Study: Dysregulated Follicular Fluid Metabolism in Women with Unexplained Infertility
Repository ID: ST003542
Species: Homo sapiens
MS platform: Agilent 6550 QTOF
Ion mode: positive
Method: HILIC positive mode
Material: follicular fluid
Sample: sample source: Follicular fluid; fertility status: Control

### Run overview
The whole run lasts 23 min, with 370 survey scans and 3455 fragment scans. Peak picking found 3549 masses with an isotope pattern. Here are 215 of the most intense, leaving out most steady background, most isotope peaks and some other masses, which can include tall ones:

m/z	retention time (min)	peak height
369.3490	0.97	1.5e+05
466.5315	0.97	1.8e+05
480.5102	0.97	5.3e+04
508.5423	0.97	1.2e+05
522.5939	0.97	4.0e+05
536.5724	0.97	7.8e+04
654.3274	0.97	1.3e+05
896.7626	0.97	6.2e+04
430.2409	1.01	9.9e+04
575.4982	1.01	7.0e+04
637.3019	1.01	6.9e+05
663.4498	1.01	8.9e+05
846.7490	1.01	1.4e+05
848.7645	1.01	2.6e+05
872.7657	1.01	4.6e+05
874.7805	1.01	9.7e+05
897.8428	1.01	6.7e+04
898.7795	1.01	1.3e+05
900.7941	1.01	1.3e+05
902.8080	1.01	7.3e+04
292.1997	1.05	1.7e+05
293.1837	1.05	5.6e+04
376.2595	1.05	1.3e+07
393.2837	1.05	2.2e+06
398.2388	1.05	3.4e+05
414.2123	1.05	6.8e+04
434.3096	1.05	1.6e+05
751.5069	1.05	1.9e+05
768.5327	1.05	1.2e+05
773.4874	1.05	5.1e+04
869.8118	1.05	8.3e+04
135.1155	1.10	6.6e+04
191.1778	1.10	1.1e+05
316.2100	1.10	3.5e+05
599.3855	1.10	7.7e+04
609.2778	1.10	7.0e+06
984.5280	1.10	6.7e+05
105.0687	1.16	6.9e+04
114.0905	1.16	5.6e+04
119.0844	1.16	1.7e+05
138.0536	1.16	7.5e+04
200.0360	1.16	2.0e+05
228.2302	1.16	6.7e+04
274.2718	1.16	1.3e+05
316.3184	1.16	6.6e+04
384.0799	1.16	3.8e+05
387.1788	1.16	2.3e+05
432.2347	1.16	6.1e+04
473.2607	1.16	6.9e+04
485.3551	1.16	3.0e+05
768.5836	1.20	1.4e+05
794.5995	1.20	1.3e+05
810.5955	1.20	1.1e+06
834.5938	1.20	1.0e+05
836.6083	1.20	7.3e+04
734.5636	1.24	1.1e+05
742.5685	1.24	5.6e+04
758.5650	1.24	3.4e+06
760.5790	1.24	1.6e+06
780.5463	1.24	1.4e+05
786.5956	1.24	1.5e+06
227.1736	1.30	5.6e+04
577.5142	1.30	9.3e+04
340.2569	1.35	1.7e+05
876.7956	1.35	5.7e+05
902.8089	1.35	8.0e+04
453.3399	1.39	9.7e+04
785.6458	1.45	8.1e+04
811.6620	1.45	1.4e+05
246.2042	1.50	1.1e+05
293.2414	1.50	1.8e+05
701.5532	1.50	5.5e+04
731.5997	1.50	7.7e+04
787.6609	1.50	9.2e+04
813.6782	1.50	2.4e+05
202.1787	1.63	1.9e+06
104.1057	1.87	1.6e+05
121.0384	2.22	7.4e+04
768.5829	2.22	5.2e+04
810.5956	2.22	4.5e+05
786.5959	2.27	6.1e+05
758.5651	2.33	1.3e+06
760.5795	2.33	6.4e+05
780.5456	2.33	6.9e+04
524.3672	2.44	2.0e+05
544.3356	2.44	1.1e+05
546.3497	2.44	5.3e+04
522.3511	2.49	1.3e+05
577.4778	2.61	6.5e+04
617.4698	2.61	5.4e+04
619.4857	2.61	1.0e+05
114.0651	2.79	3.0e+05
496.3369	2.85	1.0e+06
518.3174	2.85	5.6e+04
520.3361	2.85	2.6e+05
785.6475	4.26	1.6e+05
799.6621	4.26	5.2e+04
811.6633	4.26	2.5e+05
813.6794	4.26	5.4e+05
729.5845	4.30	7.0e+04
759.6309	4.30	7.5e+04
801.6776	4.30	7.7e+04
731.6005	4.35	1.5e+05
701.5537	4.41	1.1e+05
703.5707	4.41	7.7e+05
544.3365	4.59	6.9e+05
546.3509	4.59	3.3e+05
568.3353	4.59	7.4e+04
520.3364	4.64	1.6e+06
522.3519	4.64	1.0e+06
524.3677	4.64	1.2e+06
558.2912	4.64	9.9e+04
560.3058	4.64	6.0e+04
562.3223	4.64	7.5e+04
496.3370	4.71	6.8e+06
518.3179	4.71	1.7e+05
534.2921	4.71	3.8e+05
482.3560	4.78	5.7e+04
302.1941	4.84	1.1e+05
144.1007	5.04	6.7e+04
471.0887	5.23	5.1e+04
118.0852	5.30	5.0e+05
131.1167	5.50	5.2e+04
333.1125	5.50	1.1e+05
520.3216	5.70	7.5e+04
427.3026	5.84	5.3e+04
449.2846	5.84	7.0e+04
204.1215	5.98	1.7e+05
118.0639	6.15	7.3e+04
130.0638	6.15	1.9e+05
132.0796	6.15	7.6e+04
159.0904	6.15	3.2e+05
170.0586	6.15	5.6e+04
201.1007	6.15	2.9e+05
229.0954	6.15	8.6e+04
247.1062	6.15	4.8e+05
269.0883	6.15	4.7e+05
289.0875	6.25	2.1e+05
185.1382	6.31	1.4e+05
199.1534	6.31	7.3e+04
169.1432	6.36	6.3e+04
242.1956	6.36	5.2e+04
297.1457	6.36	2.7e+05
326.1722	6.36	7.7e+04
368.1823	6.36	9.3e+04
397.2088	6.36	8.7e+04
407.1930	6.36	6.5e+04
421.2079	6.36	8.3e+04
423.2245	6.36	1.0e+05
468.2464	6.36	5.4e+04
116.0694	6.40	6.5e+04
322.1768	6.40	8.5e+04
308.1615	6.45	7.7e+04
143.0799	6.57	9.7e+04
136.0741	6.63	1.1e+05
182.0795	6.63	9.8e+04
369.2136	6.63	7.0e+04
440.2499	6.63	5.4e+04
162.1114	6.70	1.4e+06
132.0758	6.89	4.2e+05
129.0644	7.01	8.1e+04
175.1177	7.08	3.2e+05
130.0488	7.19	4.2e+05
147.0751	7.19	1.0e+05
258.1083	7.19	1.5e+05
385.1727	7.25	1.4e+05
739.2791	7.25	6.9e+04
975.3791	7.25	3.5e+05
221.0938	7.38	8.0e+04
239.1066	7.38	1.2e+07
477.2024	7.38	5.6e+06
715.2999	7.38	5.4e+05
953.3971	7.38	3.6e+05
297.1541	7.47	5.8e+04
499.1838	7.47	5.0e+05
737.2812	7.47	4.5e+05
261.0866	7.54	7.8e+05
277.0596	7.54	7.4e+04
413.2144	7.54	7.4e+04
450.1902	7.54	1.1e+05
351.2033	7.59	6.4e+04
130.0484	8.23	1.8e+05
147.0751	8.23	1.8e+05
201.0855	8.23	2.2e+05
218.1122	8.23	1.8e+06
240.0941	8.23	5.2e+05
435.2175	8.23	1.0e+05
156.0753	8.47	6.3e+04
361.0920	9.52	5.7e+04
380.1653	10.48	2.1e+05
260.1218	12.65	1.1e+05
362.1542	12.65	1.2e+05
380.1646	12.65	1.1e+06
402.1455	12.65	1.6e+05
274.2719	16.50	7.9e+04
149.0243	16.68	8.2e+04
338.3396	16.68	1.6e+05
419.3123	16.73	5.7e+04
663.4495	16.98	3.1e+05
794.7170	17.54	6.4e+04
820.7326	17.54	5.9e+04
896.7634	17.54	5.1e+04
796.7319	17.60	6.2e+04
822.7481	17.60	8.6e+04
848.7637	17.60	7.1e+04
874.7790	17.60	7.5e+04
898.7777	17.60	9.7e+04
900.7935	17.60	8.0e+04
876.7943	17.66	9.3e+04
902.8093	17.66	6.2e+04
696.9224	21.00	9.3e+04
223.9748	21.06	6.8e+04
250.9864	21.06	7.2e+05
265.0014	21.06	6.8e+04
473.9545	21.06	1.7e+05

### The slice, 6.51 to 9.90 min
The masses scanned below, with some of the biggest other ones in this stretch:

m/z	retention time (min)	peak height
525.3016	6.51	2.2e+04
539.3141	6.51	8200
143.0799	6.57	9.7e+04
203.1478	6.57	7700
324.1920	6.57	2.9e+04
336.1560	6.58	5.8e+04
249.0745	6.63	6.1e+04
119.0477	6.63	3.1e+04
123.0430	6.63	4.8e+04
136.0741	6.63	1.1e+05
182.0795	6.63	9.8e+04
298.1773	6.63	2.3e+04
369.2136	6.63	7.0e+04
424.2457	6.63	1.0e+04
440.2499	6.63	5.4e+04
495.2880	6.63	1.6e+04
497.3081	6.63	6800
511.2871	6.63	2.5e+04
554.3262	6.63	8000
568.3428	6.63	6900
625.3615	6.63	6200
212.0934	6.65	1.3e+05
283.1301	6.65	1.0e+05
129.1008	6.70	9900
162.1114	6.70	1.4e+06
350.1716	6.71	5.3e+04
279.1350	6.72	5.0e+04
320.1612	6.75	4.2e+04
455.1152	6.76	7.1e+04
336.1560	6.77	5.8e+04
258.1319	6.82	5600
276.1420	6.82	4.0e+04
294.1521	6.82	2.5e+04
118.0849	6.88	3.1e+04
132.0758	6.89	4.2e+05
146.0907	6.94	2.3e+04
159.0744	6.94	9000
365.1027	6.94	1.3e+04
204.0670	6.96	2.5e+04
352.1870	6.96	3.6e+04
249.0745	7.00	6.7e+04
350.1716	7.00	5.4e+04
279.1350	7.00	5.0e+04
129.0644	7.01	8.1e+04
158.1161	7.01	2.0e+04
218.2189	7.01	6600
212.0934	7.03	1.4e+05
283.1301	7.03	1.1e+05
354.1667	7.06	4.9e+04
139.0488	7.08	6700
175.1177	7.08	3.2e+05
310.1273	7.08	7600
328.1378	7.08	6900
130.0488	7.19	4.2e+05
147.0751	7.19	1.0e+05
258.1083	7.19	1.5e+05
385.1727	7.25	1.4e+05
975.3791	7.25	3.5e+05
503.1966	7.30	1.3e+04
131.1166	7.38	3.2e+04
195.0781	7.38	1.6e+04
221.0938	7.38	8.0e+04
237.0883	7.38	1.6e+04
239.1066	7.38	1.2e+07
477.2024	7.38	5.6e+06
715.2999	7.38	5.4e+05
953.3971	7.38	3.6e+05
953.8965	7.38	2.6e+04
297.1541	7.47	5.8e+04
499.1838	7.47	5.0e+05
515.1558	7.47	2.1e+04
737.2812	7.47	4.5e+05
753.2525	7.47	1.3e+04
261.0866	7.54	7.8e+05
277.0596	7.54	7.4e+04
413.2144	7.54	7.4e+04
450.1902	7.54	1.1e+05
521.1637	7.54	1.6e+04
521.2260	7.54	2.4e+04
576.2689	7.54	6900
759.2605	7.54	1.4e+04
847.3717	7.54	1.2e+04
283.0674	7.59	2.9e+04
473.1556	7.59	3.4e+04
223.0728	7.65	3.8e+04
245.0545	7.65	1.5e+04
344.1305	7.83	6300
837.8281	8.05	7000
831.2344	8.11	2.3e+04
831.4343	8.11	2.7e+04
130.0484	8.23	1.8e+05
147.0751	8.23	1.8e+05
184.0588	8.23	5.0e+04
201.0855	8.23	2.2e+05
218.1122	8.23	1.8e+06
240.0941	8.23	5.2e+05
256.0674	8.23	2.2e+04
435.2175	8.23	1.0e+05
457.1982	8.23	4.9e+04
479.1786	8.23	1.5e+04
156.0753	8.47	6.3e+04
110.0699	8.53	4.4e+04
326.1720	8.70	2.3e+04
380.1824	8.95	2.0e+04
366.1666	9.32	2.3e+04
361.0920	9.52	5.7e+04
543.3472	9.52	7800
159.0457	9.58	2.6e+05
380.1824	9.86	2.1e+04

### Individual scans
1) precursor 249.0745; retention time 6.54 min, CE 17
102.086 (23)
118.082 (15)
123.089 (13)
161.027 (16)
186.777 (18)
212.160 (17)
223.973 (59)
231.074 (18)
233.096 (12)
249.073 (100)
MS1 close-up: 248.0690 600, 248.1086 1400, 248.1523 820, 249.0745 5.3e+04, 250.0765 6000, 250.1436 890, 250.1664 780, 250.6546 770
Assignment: No confident match or formula.

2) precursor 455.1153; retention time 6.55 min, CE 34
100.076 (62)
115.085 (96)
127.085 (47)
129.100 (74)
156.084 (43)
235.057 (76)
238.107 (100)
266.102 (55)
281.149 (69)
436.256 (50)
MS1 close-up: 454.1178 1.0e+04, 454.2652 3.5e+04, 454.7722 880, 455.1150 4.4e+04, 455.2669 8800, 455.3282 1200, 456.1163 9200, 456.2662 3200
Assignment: Fragments with one fitting formula: 127.085 C6H11N2O+, 115.085 C5H11N2O+.

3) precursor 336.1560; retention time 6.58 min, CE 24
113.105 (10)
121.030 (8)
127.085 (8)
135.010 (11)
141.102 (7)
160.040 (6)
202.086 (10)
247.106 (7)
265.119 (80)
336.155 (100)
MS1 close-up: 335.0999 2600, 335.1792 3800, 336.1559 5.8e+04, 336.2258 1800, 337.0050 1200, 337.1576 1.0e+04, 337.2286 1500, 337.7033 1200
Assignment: Fragments with one fitting formula: 127.085 C6H11N2O+.

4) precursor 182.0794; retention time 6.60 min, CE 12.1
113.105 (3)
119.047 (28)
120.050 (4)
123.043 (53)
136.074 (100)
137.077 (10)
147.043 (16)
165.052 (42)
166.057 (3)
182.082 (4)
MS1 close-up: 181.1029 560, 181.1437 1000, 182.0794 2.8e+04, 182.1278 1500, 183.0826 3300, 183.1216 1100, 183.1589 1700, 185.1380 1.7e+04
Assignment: Putatively Tyrosine (C9H11NO3, [M+H]+): NC(Cc1ccc(O)cc1)C(=O)O.
Fragment ions: 165.052: C9H9O3+ (NH3 lost) | 147.043: C9H7O2+ (H2O + NH3 lost) | 136.074: C8H10NO+ (CH2O2 lost) | 123.043: C7H7O2+ (C2H5NO lost) | 119.047: C8H7O+ (CH5NO2 lost)

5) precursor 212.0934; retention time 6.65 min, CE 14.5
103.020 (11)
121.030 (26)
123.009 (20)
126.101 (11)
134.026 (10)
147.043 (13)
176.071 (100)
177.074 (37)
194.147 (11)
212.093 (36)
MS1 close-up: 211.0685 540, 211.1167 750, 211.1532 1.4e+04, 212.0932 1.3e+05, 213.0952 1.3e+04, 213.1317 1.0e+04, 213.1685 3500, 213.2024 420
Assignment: Losses from the precursor: 2 H2O to 176.071, C3H9NO2 to 121.030.

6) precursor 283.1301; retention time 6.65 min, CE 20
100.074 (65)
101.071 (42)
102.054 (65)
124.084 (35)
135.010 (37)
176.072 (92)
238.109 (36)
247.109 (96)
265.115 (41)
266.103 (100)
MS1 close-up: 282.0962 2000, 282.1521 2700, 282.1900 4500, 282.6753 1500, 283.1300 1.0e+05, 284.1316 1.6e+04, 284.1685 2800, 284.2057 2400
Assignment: Likely formula C10H22N2O5S ([M+H]+, ion C10H23N2O5S+).
Fragment ions: 266.103: C10H20NO5S+ (NH3 lost) | 247.109: C10H19N2O3S+ (2 H2O lost) | 176.072: C7H14NO2S+ (C3H9NO3 lost) | 135.010: C4H7O3S+ (C6H16N2O2 lost) | 102.054: C4H8NO2+ (C6H15NO3S lost) | 101.071: C4H9N2O+ (C6H14O4S lost) | 100.074: C5H10NO+ (C5H13NO4S lost)

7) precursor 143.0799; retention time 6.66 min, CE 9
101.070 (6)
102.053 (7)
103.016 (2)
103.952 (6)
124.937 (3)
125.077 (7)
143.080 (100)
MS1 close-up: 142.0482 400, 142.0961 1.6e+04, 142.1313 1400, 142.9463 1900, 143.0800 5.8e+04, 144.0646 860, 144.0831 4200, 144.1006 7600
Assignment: Losses from the precursor: C2H2O to 101.070. Fragments with one fitting formula: 101.070 C4H9N2O+.

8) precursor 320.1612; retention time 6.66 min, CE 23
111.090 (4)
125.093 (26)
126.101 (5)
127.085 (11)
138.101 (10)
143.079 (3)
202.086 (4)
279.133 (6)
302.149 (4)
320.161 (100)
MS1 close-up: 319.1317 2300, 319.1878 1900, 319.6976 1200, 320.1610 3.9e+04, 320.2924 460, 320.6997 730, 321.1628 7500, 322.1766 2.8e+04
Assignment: Ion formula probably C13H26N3O4S+. The call may need more than this one scan.
Fragment ions: 320.161: precursor | 302.149: C13H24N3O3S+ (H2O lost) | 138.101: C7H12N3+ (C6H14O4S lost) | 127.085: C6H11N2O+ (C7H15NO3S lost) | 126.101: C6H12N3+ (C7H14O4S lost) | 111.090: C6H11N2+

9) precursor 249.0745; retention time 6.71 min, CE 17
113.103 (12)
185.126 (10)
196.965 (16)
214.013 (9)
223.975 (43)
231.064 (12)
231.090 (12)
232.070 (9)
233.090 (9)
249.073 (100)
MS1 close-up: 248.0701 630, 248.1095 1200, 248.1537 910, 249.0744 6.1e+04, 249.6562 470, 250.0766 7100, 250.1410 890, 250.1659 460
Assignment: Losses from the precursor: H2O to 231.064.

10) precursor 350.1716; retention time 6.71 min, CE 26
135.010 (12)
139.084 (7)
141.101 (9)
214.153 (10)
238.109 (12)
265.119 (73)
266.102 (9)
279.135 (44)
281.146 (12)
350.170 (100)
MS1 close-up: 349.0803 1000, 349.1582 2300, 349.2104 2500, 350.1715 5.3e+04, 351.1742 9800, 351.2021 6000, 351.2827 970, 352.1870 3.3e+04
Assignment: Fragments with one fitting formula: 141.101 C7H13N2O+.

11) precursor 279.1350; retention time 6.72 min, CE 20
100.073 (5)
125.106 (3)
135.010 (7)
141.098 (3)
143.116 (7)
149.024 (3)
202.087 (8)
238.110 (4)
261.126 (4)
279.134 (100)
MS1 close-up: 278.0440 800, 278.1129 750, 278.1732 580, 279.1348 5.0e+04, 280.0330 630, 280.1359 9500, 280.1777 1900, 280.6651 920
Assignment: Fragments with one fitting formula: 143.116 C7H15N2O+, 125.106 C7H13N2+.

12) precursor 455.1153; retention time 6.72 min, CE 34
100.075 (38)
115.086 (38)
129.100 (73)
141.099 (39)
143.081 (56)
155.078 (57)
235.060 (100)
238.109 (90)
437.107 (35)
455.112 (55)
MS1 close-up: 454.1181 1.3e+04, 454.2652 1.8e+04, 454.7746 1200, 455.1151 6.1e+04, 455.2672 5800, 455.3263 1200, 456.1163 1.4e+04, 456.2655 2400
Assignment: Fragments with one fitting formula: 129.100 C6H13N2O+, 115.086 C5H11N2O+. Formula candidates: C13H23N6O10S+, score 0.13.

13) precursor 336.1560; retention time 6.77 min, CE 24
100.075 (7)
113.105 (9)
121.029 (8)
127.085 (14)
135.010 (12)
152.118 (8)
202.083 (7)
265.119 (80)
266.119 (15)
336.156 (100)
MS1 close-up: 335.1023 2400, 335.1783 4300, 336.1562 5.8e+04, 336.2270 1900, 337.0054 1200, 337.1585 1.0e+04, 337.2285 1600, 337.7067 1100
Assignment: Fragments with one fitting formula: 127.085 C6H11N2O+, 100.075 C5H10NO+. Formula candidates: C13H26N3O5S+, score 0.13.

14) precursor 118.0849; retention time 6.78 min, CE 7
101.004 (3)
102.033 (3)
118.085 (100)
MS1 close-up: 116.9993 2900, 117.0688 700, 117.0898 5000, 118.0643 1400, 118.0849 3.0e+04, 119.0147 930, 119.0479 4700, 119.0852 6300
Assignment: Composition C5H12NO2+; not identified further. A better scan would help confirm this.

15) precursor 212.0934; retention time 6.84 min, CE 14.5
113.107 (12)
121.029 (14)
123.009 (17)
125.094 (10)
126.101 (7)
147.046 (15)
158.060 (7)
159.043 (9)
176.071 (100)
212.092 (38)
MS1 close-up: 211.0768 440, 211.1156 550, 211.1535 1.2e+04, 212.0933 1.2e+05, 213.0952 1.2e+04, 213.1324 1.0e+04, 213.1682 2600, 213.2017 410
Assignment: Losses from the precursor: 2 H2O to 176.071, C3H9NO2 to 121.029. Fragments with one fitting formula: 126.101 C6H12N3+.

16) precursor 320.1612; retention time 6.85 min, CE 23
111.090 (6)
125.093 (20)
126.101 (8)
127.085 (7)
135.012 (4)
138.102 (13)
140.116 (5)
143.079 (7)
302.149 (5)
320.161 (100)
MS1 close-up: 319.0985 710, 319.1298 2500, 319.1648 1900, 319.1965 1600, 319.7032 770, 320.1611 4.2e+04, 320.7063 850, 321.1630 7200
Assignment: Losses from the precursor: H2O to 302.149. Fragments with one fitting formula: 143.079 C6H11N2O2+, 127.085 C6H11N2O+, 126.101 C6H12N3+.

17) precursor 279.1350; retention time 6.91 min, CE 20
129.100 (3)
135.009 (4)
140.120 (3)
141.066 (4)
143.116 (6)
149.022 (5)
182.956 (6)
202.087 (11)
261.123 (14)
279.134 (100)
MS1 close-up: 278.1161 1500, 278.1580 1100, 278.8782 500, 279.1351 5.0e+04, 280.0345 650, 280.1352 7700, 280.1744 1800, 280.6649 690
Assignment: Losses from the precursor: H2O to 261.123. Fragments with one fitting formula: 143.116 C7H15N2O+.

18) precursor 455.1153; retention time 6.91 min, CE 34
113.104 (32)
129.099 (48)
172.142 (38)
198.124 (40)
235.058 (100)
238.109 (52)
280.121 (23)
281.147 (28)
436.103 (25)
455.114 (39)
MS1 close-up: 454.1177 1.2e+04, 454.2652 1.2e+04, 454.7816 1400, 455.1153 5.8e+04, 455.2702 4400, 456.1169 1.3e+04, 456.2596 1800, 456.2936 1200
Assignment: Fragments with one fitting formula: 172.142 C8H18N3O+.

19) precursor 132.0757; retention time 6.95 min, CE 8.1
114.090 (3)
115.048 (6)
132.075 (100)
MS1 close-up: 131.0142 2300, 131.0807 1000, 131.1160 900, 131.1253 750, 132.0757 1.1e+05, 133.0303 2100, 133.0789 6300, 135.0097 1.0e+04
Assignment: Likely formula C4H9N3O2 ([M+H]+, ion C4H10N3O2+). A better scan would help confirm this.
Fragment ions: 132.075: precursor | 115.048: C4H7N2O2+ (NH3 lost)
Structure candidates, most likely first: 2,5-Diketopiperazine, OC1=NCC(O)=NC1 as [M+NH4]+ 0.06 | Dioxy-creatinine, CN1CC(O)=NC1=O as [M+NH4]+ 0.04 | 3-Guanidinopropionic acid, NC(N)=NCCC(=O)O as [M+H]+ 0.03 | other 0.87

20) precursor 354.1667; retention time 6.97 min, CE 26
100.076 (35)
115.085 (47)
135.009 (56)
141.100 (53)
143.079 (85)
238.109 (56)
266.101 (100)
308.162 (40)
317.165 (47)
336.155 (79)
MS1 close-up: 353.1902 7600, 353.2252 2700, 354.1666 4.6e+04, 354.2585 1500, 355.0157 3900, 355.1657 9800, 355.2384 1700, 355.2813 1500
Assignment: Losses from the precursor: H2O to 336.155, CH2O2 to 308.162.

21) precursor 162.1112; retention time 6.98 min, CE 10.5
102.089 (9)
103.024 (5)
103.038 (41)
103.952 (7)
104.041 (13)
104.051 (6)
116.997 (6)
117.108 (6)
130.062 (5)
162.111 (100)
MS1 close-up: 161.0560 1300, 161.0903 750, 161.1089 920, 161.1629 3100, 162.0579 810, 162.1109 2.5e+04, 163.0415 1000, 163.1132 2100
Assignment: Composition C7H16NO3+; not identified further.

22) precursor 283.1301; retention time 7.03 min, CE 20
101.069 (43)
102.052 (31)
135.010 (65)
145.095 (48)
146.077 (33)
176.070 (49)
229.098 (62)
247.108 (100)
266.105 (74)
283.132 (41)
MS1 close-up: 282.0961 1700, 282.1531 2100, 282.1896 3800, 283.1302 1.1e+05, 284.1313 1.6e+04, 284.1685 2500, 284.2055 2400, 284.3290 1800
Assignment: Likely formula C10H22N2O5S ([M+H]+, ion C10H23N2O5S+).
Fragment ions: 283.132: precursor | 247.108: C10H19N2O3S+ (2 H2O lost) | 229.098: C10H17N2O2S+ (3 H2O lost) | 145.095: C6H13N2O2+ (C4H10O3S lost) | 135.010: C4H7O3S+ (C6H16N2O2 lost)

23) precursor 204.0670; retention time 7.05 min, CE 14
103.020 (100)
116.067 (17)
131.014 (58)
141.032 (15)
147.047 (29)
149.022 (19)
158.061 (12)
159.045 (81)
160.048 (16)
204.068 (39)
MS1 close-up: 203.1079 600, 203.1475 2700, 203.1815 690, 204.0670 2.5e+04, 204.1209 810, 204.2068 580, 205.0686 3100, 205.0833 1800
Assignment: Losses from the precursor: CH3NO to 159.045, CH2O2 to 158.061.

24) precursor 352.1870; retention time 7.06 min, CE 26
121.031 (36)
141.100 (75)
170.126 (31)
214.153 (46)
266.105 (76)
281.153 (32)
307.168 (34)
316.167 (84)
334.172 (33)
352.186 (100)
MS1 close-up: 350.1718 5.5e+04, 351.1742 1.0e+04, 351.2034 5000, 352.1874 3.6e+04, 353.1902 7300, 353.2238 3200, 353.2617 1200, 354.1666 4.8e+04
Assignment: Fragments with one fitting formula: 170.126 C8H16N3O+, 141.100 C7H13N2O+.

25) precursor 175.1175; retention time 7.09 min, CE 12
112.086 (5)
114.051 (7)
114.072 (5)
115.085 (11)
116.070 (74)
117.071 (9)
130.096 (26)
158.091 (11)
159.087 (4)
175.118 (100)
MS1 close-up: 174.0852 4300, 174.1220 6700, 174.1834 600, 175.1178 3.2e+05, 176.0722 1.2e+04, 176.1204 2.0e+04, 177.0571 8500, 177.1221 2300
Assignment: Tentatively Arginine, NC(N)=NCCCC(N)C(=O)O (C6H14N4O2, [M+H]+).
Fragment ions: 175.118: precursor | 158.091: C6H12N3O2+ (NH3 lost) | 130.096: C5H12N3O+ (CH3NO lost) | 116.070: C5H10NO2+ (CH5N3 lost) | 115.085: C5H11N2O+ (CH4N2O lost) | 112.086: C5H10N3+ (CH5NO2 lost)
Structure candidates for C6H14N4O2 [M+H]+, most likely first: Arginine, NC(N)=NCCCC(N)C(=O)O 0.67 | other 0.33

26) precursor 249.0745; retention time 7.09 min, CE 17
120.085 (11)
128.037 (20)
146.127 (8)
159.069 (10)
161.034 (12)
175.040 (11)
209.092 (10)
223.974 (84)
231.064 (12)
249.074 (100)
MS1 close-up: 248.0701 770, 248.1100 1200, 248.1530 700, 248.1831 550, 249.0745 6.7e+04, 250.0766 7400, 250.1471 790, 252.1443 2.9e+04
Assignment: Losses from the precursor: H2O to 231.064.

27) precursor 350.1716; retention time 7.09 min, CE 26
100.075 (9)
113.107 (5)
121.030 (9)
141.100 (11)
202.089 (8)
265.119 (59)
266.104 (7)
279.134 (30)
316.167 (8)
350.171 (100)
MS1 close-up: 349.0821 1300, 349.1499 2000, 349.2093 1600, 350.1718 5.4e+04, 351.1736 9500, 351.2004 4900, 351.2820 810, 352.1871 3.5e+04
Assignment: Reads as iron adduct ion (FeC15H34O5+).

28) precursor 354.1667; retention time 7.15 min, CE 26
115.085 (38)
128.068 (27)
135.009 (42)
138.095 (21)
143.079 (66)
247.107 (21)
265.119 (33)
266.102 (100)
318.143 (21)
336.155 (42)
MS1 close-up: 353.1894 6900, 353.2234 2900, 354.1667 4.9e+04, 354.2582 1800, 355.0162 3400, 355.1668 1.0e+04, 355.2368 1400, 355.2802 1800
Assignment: Losses from the precursor: H2O to 336.155. Fragments with one fitting formula: 115.085 C5H11N2O+.

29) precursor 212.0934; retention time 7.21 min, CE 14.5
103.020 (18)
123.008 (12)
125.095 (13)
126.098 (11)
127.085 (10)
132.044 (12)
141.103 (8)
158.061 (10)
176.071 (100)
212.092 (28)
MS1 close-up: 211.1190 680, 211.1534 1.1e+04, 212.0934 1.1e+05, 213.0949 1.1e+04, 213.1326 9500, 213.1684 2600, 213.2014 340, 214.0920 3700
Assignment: Losses from the precursor: 2 H2O to 176.071.

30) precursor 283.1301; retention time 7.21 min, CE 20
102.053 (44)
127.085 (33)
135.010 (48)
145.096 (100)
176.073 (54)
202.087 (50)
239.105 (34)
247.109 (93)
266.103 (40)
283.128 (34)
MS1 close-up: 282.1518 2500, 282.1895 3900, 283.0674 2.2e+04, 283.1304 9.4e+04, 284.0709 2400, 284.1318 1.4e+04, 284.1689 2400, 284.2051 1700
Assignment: Likely formula C10H22N2O5S ([M+H]+, ion C10H23N2O5S+).
Fragment ions: 283.128: precursor | 266.103: C10H20NO5S+ (NH3 lost) | 202.087: C9H16NO2S+ | 145.096: C6H13N2O2+ (C4H10O3S lost) | 135.010: C4H7O3S+ (C6H16N2O2 lost) | 127.085: C6H11N2O+ | 102.053: C4H8NO2+ (C6H15NO3S lost)

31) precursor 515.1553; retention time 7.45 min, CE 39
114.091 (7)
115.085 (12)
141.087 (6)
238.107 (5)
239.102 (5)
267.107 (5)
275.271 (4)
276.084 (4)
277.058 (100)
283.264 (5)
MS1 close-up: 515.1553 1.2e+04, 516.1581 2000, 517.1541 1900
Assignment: Ion formula probably C16H36KN4O8S2+. This ion alone may not settle the call.

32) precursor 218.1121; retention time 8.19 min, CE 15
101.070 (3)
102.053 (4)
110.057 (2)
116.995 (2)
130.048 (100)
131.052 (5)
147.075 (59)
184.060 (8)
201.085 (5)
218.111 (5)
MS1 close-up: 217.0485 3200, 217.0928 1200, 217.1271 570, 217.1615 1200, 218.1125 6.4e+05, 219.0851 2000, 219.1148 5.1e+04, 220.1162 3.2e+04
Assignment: [M+H]+ of C8H15N3O4; a weak lead is Alanyl-l-glutamine, CC(N)C(=O)NC(CCC(N)=O)C(=O)O or something close to it.
Fragment ions: 218.111: precursor | 201.085: C8H13N2O4+ (NH3 lost) | 147.075: C5H11N2O3+ (C3H5NO lost) | 130.048: C5H8NO3+ (C3H8N2O lost)

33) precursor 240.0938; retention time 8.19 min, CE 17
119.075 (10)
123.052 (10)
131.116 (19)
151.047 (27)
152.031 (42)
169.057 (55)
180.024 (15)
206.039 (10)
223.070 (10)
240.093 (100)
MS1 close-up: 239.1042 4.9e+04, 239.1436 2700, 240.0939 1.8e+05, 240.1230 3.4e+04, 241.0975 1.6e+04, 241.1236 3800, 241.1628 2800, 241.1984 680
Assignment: Comes out with scan 32, and the two masses fit one molecule, C8H15N3O4, as [M+H]+ there and [M+Na]+ here. [M+Na]+ of C8H15N3O4; a weak lead is Alanyl-l-glutamine, CC(N)C(=O)NC(CCC(N)=O)C(=O)O or something close to it. This ion alone may not settle the call.
Fragment ions: 240.093: precursor | 180.024: C6H7NNaO4+ (C2H8N2 lost) | 169.057: C5H10N2NaO3+ (C3H5NO lost) | 152.031: C5H7NNaO3+ (C3H8N2O lost) | 131.116: C6H15N2O+ (C2NNaO3 lost) | 123.052: C4H8N2NaO+ (C4H7NO3 lost)

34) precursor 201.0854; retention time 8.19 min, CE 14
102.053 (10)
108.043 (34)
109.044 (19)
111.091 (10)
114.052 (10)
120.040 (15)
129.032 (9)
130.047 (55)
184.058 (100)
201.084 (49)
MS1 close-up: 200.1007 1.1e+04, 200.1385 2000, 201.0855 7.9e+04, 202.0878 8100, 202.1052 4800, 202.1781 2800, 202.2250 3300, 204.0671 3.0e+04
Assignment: Appears at about the same time as scan 32, and together they fit one molecule, C8H15N3O4, as [M+H]+ there and [M+H-NH3]+ here. So this ion is probably C8H13N2O4+.
Fragment ions: 201.084: precursor | 184.058: C8H10NO4+ (NH3 lost) | 111.091: C6H11N2+ (C2H2O4 lost) | 108.043: C6H6NO+ (C2H7NO3 lost)

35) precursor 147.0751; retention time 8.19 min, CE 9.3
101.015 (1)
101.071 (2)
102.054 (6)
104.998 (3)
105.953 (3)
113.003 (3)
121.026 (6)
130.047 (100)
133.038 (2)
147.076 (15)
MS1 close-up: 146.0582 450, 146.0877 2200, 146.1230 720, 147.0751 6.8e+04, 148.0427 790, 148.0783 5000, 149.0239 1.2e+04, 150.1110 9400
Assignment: Elutes with scan 32, which has this ion among its fragments, so it may be a piece broken off in the ion source. Going by this scan only: Composition C5H11N2O3+; not identified further. Possibly formed in the source.
Fragment ions: 147.076: precursor | 130.047: C5H8NO3+ (NH3 lost) | 102.054: C4H8NO2+ (CH3NO lost)

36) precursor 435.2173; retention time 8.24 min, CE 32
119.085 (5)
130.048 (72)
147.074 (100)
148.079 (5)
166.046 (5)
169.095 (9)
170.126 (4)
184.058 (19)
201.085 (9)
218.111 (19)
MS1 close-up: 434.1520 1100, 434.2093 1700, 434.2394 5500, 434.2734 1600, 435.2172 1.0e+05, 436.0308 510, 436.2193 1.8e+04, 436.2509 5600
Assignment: Appears at about the same time as scan 32, and together they fit one molecule, C8H15N3O4, as [M+H]+ there and [2M+H]+ here. [2M+H]+ of C8H15N3O4; a weak lead is Alanyl-l-glutamine, CC(N)C(=O)NC(CCC(N)=O)C(=O)O or something close to it. This ion alone may not settle the call.
Fragment ions: 218.111: C8H16N3O4+ | 201.085: C8H13N2O4+ | 184.058: C8H10NO4+ | 170.126: C8H16N3O+ | 169.095: C8H13N2O2+ | 147.074: C5H11N2O3+ | 130.048: C5H8NO3+

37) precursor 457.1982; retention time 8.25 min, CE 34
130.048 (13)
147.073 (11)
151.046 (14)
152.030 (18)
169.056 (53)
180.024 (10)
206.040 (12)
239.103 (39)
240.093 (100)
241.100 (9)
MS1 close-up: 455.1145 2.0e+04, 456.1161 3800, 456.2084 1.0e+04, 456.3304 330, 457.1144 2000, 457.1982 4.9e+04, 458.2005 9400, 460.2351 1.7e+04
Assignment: Elutes with scan 32, and the two masses fit one molecule, C8H15N3O4, as [M+H]+ there and [2M+Na]+ here. [2M+Na]+ of C8H15N3O4; a weak lead is Alanyl-l-glutamine, CC(N)C(=O)NC(CCC(N)=O)C(=O)O or something close to it. This ion alone may not settle the call.
Fragment ions: 240.093: C8H15N3NaO4+ | 239.103: C14H13N3O+• | 206.040: C8H9NNaO4+ | 180.024: C6H7NNaO4+ | 169.056: C5H10N2NaO3+ | 152.030: C5H7NNaO3+ | 151.046: C5H8N2NaO2+ | 130.048: C5H8NO3+

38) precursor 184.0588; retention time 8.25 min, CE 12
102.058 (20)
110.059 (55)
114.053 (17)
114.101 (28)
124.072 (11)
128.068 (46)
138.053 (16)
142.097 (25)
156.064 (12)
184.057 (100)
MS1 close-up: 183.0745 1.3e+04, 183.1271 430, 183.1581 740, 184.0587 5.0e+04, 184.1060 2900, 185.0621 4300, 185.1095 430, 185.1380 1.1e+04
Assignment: Composition C8H10NO4+; not identified further. Possibly formed in the source.
Fragment ions: 184.057: precursor | 156.064: C7H10NO3+ (CO lost) | 138.053: C7H8NO2+ (CH2O2 lost) | 128.068: C6H10NO2+ (C2O2 lost) | 114.053: C5H8NO2+ (C3H2O2 lost) | 110.059: C6H8NO+ (C2H2O3 lost)

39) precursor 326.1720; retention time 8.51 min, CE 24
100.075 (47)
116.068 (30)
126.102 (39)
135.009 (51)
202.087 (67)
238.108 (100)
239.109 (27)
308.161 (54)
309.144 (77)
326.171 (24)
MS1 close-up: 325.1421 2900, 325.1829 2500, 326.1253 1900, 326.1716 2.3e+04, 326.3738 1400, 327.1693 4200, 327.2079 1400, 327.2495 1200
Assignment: Formula only (level 4): C12H27N3O5S, [M+H]+.
Fragment ions: 326.171: precursor | 309.144: C12H25N2O5S+ (NH3 lost) | 308.161: C12H26N3O4S+ (H2O lost) | 238.108: C9H20NO4S+ (C3H8N2O lost) | 202.087: C9H16NO2S+ | 135.009: C4H7O3S+ (C8H21N3O2 lost) | 126.102: C6H12N3+ | 100.075: C5H10NO+

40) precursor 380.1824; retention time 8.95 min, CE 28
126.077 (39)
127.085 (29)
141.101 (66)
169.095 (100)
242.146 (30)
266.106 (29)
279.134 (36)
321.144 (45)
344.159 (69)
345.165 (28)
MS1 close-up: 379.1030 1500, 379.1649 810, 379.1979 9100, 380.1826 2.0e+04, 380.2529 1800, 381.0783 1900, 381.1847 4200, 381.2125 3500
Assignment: Losses from the precursor: 2 H2O to 344.159. Fragments with one fitting formula: 141.101 C7H13N2O+, 127.085 C6H11N2O+.

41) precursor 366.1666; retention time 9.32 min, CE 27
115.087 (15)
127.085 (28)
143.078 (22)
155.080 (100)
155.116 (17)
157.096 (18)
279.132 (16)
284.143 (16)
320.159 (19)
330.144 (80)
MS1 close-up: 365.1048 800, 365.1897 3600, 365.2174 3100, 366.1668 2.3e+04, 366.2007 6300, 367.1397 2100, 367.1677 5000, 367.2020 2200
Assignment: Losses from the precursor: 2 H2O to 330.144, CH2O2 to 320.159. Fragments with one fitting formula: 155.080 C7H11N2O2+, 127.085 C6H11N2O+. Formula candidates: C14H28N3O6S+, score 0.11.

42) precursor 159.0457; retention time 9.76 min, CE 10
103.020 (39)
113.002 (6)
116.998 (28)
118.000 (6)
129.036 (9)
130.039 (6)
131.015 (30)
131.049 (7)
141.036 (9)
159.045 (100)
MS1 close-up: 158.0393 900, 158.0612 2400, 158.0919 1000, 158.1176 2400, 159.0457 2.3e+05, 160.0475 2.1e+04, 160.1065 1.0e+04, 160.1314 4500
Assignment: Composition C7H11O2S+; not identified further. Possibly formed in the source.
Fragment ions: 159.045: precursor | 141.036: C7H9OS+ (H2O lost) | 131.015: C5H7O2S+ (C2H4 lost) | 129.036: C6H9OS+ (CH2O lost) | 116.998: C4H5O2S+ (C3H6 lost) | 103.020: C4H7OS+ (C3H4O lost)

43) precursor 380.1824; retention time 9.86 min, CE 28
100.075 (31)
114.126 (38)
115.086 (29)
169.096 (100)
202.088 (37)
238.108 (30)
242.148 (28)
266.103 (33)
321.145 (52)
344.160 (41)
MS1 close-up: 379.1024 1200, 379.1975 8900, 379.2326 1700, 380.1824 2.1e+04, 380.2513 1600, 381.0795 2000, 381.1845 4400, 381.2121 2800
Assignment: Losses from the precursor: 2 H2O to 344.160. Formula candidates: C15H30N3O6S+, score 0.63. If right, neutral C15H29N3O6S, [M+H]+. Under C15H30N3O6S+: peaks explained: 344.160 C15H26N3O4S+, 321.145 C13H25N2O5S+, 266.103 C10H20NO5S+, 238.108 C9H20NO4S+, 202.088 C9H16NO2S+, 169.096 C8H13N2O2+, 115.086 C5H11N2O+, 114.126 C7H16N+, 100.075 C5H10NO+.

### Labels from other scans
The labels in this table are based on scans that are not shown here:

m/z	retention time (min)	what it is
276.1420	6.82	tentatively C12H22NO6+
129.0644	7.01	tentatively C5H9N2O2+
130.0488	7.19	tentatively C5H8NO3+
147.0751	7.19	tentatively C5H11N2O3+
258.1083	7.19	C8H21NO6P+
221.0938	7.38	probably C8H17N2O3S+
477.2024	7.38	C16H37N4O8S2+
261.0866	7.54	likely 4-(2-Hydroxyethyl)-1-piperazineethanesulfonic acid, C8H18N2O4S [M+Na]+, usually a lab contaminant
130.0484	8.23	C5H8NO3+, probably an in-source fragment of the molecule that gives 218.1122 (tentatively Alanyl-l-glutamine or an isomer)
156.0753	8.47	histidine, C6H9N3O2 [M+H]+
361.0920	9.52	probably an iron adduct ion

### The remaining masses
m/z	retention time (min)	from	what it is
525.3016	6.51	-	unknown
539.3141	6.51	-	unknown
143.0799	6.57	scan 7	unknown
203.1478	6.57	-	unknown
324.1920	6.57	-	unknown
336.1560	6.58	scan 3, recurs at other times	unknown (perhaps background, or a peak's tail)
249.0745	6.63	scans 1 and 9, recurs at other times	unknown (perhaps background, or a peak's tail)
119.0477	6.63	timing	probably an in-source fragment of the molecule that gives 182.0795 (putatively Tyrosine)
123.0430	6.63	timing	probably an in-source fragment of the molecule that gives 182.0795 (putatively Tyrosine)
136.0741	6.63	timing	probably an in-source fragment of the molecule that gives 182.0795 (putatively Tyrosine)
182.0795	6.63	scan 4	putatively Tyrosine, C9H11NO3 [M+H]+
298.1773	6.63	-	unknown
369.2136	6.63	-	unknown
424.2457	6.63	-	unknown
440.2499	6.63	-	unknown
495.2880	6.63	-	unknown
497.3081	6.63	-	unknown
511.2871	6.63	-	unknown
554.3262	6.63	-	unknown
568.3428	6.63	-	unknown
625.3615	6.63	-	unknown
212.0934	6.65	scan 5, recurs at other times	unknown (perhaps background, or a peak's tail)
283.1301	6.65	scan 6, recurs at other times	probably C10H22N2O5S [M+H]+ (perhaps background, or a peak's tail)
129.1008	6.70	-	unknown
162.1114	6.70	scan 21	probably C7H16NO3+
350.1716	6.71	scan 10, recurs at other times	unknown (perhaps background, or a peak's tail)
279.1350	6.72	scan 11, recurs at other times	unknown (perhaps background, or a peak's tail)
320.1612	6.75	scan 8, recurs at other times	tentatively C13H26N3O4S+ (perhaps background, or a peak's tail)
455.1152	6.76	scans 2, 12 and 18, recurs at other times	unknown (perhaps background, or a peak's tail)
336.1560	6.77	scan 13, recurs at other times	unknown (perhaps background, or a peak's tail)
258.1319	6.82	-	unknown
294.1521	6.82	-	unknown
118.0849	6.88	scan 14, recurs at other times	probably C5H12NO2+ (perhaps background, or a peak's tail)
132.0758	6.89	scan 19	probably C4H9N3O2 [M+H]+
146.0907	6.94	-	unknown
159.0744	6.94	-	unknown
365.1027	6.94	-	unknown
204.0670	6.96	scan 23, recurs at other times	unknown (perhaps background, or a peak's tail)
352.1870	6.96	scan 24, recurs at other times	unknown (perhaps background, or a peak's tail)
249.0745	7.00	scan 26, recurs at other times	unknown (perhaps background, or a peak's tail)
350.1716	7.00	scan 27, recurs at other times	probably an iron adduct ion (perhaps background, or a peak's tail)
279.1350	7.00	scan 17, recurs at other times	unknown (perhaps background, or a peak's tail)
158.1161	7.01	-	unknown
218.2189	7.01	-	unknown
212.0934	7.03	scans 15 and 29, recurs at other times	unknown (perhaps background, or a peak's tail)
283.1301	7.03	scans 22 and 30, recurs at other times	probably C10H22N2O5S [M+H]+ (perhaps background, or a peak's tail)
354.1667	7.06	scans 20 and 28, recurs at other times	unknown (perhaps background, or a peak's tail)
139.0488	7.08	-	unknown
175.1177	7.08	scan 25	tentatively Arginine, C6H14N4O2 [M+H]+
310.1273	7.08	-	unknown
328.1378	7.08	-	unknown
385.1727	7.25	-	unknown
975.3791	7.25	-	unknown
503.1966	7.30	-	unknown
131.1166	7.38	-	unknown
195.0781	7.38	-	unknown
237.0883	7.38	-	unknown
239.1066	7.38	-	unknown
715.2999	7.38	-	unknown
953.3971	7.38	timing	probably [2M+H]+ of the molecule that gives 477.2024 (C16H36N4O8S2)
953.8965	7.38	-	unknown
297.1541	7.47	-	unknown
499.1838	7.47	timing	probably [2M+Na]+ of the molecule that gives 261.0866 (C8H18N2O4S), usually a lab contaminant
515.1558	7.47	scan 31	tentatively C16H36KN4O8S2+
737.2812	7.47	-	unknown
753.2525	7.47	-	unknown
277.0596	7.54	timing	probably [M+K]+ of the molecule that gives 261.0866 (C8H18N2O4S), usually a lab contaminant
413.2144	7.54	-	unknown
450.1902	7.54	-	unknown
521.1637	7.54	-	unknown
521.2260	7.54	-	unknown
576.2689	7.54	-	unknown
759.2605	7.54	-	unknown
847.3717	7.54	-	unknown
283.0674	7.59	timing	probably [M+2Na-H]+ of the molecule that gives 261.0866 (C8H18N2O4S), usually a lab contaminant
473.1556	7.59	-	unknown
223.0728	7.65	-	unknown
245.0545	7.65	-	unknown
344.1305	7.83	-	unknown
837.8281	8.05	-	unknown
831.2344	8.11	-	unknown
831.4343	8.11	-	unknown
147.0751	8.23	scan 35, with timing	C5H11N2O3+, probably an in-source fragment of the molecule that gives 218.1122 (tentatively Alanyl-l-glutamine or an isomer)
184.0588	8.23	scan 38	probably C8H10NO4+
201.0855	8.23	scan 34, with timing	probably [M+H-NH3]+ of the molecule that gives 218.1122 (tentatively Alanyl-l-glutamine or an isomer)
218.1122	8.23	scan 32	tentatively Alanyl-l-glutamine or an isomer, C8H15N3O4 [M+H]+
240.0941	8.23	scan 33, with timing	probably [M+Na]+ of the molecule that gives 218.1122 (tentatively Alanyl-l-glutamine or an isomer)
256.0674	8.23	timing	probably [M+K]+ of the molecule that gives 218.1122 (tentatively Alanyl-l-glutamine or an isomer)
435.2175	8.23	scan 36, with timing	probably [2M+H]+ of the molecule that gives 218.1122 (tentatively Alanyl-l-glutamine or an isomer)
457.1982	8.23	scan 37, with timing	probably [2M+Na]+ of the molecule that gives 218.1122 (tentatively Alanyl-l-glutamine or an isomer)
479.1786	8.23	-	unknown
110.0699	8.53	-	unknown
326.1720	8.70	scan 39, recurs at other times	probably C12H27N3O5S [M+H]+ (perhaps background, or a peak's tail)
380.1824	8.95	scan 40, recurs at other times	unknown (perhaps background, or a peak's tail)
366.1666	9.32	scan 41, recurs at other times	unknown (perhaps background, or a peak's tail)
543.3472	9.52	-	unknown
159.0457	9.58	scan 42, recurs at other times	probably C7H11O2S+ (perhaps background, or a peak's tail)
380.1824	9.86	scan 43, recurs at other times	unknown (perhaps background, or a peak's tail)

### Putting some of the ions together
- At 6.63 min, 4 masses probably come from one molecule, putatively Tyrosine (C9H11NO3): 182.0795 [M+H]+, 119.0477 fragment, 123.0430 fragment and 136.0741 fragment.
- At 7.38 min, 2 masses probably come from one molecule, C16H36N4O8S2: 477.2024 [M+H]+ and 953.3971 [2M+H]+.
- At 7.54 min, 4 masses probably come from one molecule, likely 4-(2-Hydroxyethyl)-1-piperazineethanesulfonic acid (C8H18N2O4S), usually a lab contaminant: 261.0866 [M+Na]+, 277.0596 [M+K]+, 283.0674 [M+2Na-H]+ and 499.1838 [2M+Na]+.
- At 8.23 min, 8 masses probably come from one molecule, tentatively Alanyl-l-glutamine or an isomer (C8H15N3O4): 218.1122 [M+H]+, 240.0941 [M+Na]+, 256.0674 [M+K]+, 435.2175 [2M+H]+, 457.1982 [2M+Na]+, 201.0855 [M+H-NH3]+, 130.0484 fragment and 147.0751 fragment.